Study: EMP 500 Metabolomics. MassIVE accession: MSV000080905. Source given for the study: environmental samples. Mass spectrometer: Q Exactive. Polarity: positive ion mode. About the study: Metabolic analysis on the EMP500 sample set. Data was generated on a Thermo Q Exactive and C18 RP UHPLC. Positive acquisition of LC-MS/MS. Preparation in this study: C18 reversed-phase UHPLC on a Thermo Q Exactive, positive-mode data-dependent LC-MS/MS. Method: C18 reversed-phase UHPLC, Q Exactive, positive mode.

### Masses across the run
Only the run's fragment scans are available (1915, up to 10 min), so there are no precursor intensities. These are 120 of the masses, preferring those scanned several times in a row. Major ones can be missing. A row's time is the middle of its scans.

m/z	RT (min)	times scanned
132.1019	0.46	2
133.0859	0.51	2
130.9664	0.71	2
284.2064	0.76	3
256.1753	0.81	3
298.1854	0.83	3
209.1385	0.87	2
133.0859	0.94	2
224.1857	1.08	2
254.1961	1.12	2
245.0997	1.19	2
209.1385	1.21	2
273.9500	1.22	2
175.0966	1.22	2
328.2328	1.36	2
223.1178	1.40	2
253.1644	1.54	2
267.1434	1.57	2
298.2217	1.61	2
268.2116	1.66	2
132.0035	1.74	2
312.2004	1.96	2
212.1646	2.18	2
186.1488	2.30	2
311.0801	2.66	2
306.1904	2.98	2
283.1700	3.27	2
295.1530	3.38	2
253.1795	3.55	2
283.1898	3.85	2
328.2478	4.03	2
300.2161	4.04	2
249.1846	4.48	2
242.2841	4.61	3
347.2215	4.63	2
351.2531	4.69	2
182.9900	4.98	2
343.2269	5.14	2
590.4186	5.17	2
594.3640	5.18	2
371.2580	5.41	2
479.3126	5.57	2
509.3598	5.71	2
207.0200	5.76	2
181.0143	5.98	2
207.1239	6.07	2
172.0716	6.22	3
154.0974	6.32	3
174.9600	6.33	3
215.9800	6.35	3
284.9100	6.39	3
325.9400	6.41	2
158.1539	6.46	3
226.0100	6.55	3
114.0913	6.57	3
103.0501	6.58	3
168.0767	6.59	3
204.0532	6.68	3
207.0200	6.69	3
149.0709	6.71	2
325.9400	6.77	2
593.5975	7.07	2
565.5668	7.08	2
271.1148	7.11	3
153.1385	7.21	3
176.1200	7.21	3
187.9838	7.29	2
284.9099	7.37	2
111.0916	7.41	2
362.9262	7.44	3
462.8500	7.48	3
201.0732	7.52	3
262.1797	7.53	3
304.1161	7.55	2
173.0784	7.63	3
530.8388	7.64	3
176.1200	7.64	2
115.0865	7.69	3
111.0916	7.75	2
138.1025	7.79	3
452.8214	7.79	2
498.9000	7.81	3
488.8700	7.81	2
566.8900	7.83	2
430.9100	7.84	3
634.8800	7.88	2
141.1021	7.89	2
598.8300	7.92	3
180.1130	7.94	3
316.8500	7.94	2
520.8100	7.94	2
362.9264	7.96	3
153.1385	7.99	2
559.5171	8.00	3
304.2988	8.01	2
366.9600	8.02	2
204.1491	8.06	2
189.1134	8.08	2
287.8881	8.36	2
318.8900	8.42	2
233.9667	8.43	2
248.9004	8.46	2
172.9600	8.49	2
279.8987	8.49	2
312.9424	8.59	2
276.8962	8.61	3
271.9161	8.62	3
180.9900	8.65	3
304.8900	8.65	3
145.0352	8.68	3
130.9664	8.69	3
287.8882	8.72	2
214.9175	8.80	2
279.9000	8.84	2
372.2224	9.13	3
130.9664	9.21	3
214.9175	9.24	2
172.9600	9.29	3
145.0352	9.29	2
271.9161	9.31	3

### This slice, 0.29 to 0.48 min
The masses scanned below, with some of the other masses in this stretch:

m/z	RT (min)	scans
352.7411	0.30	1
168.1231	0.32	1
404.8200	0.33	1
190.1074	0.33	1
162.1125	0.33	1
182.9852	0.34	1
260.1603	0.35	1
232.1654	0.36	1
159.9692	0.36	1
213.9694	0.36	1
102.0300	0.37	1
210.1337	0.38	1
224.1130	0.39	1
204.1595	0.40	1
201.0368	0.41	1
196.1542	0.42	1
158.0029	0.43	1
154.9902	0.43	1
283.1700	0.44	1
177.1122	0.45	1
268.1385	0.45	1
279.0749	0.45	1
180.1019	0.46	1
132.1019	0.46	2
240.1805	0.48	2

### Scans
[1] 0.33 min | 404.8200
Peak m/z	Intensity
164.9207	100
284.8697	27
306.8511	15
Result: Reads as inorganic or metal-containing ion.

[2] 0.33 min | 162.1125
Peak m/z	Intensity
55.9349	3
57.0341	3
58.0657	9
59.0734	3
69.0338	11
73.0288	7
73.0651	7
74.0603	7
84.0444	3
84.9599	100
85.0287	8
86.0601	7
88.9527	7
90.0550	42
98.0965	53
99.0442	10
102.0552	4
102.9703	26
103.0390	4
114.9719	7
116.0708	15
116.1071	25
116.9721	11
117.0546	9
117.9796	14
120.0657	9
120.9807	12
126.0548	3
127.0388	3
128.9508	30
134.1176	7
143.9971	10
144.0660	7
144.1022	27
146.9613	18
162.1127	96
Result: Ion formula probably C7H16NO3+.

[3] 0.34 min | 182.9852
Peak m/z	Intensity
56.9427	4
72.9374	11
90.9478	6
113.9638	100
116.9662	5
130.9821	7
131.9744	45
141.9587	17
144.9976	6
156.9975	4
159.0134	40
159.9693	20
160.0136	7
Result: Reads as inorganic or metal-containing ion.

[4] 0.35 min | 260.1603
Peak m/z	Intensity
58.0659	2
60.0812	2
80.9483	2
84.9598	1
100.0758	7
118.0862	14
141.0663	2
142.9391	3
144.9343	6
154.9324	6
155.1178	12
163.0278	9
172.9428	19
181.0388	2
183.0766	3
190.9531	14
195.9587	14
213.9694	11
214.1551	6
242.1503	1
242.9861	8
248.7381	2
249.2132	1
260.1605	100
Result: Composition C11H22N3O4+; not identified further. This ion alone may not settle the call.

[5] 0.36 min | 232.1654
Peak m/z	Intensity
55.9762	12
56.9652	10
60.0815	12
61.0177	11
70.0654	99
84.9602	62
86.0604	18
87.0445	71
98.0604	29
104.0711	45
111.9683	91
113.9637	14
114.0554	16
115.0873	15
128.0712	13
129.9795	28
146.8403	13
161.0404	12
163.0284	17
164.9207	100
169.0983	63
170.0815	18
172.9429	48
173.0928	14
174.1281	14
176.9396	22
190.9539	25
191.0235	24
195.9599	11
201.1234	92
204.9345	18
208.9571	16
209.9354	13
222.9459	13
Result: Ion formula probably C10H22N3O3+. This ion alone may not settle the call.

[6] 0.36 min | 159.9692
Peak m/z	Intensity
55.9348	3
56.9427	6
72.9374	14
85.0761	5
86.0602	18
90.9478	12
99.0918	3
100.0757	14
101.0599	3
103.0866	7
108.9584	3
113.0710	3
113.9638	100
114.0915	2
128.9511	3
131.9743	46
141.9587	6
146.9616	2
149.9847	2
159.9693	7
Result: Reads as inorganic or metal-containing ion.

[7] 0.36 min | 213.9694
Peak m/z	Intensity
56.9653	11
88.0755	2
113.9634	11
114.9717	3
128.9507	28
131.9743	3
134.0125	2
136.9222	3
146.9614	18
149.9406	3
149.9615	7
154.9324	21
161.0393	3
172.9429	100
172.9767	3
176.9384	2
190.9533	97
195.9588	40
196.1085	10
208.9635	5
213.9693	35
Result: Reads as inorganic or metal-containing ion.

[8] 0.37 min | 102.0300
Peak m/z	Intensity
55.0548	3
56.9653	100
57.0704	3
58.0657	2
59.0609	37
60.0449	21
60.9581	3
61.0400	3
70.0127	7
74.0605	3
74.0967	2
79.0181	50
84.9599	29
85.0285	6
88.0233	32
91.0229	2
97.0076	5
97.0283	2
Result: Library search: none. No formula scored well. Small ions: 85.0285 C4H5O2+.

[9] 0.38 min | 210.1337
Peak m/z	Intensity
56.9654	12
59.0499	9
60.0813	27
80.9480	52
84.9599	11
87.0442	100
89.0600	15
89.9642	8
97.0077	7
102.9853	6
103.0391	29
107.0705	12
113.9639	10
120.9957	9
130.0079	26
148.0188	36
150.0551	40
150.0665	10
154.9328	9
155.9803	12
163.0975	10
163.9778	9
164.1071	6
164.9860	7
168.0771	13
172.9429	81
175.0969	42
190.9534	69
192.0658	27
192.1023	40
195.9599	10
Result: Composition C8H20NO5+; not identified further. Much of the strong signal is not assigned to this ion.

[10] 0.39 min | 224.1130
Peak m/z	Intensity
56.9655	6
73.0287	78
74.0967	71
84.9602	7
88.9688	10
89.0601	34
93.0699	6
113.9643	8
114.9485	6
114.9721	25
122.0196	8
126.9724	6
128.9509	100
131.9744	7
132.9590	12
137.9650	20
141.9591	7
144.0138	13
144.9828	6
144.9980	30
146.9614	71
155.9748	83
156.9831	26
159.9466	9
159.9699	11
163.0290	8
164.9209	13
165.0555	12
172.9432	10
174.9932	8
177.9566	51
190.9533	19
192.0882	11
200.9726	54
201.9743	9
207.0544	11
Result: Ion formula probably C8H18NO6+. This scan alone may not settle the call. Much of the strong signal is not assigned to this ion.

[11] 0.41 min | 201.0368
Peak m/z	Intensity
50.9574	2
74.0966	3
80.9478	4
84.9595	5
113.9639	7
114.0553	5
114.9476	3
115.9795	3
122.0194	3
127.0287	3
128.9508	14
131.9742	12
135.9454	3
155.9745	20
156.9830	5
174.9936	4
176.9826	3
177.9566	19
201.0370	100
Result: Reads as inorganic or metal-containing ion.

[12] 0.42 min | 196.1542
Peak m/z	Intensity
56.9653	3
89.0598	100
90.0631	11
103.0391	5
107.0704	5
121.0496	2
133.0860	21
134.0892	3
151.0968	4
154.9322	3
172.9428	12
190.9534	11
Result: Likely 2-[2-(2-Ethoxyethoxy)ethoxy]ethanol, CCOCCOCCOCCO (C8H18O4, [M+NH4]+).
Annotated peaks:
  89.0598: C4H9O2+
  103.0391: C4H7O3+
  107.0704: C4H11O3+ (*OCCOCCO)
  133.0860: C6H13O3+
  151.0968: C6H15O4+ (C2H7N lost)
Structure candidates for C8H18O4 [M+NH4]+, most likely first:
  0.74 2-[2-(2-Ethoxyethoxy)ethoxy]ethanol, CCOCCOCCOCCO
  0.26 other

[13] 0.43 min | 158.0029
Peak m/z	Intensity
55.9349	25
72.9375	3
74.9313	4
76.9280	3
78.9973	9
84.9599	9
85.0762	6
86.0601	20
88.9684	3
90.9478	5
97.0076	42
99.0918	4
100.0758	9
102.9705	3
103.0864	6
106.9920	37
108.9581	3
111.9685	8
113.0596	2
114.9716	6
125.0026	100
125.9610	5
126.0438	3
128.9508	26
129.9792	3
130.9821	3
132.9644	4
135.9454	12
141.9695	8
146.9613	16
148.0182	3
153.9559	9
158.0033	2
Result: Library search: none. No formula scored well.

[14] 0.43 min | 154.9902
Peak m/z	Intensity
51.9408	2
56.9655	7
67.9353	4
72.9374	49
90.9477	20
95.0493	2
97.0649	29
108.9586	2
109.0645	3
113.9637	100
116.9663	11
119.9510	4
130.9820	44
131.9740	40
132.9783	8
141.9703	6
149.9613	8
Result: Reads as inorganic or metal-containing ion.

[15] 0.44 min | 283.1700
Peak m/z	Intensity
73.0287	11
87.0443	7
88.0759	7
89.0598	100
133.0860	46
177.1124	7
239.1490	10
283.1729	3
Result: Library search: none. No formula scored well. Small ions: 133.0860 C6H13O3+, 89.0598 C4H9O2+, 88.0759 C4H10NO+, 87.0443 C4H7O2+, 73.0287 C3H5O2+.

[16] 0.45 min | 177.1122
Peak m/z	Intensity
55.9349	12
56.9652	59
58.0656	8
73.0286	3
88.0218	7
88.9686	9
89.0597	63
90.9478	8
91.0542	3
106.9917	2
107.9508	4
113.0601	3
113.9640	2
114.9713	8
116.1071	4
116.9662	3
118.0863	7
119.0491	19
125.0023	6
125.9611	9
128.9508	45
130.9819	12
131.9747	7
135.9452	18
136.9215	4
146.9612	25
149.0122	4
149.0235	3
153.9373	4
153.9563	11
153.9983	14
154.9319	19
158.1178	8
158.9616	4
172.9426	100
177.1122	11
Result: Ion formula probably C8H17O4+. Much of the strong signal is not assigned to this ion.

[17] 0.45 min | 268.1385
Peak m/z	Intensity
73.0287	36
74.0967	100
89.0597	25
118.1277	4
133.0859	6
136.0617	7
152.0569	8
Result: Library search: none. Formula candidates: C10H22NO7+, score 0.80. Assuming C10H22NO7+: assigned product ions: 133.0859 C6H13O3+, 89.0597 C4H9O2+, 73.0287 C3H5O2+.

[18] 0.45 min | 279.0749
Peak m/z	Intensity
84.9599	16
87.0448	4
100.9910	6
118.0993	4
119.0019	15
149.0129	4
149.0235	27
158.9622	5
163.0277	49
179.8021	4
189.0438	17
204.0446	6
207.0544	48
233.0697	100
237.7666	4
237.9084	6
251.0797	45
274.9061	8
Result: Reads as metal adduct ion.

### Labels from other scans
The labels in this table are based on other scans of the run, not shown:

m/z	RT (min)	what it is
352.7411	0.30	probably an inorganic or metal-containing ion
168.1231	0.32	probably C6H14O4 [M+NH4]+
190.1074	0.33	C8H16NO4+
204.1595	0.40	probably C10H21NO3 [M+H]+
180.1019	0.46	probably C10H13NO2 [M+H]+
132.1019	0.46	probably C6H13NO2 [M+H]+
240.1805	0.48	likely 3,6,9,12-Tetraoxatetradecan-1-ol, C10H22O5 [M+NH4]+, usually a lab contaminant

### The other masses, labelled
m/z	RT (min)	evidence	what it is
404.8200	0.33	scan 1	probably an inorganic or metal-containing ion
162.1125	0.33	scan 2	tentatively C7H16NO3+
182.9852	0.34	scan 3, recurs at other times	probably an inorganic or metal-containing ion (perhaps background, or a peak's tail)
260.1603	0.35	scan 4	probably C11H22N3O4+
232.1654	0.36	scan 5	tentatively C10H22N3O3+
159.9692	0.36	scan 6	probably an inorganic or metal-containing ion
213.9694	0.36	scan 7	probably an inorganic or metal-containing ion
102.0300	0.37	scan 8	unknown
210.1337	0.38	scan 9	probably C8H20NO5+ (the spectrum may be mixed)
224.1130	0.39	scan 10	tentatively C8H18NO6+ (the spectrum may be mixed)
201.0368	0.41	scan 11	probably an inorganic or metal-containing ion
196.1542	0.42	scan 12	likely 2-[2-(2-Ethoxyethoxy)ethoxy]ethanol, C8H18O4 [M+NH4]+, usually a lab contaminant
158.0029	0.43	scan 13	unknown
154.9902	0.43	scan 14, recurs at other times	probably an inorganic or metal-containing ion (perhaps background, or a peak's tail)
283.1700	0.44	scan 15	unknown
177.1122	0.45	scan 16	tentatively C8H17O4+ (the spectrum may be mixed)
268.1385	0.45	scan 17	unknown
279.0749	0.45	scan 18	probably a metal adduct ion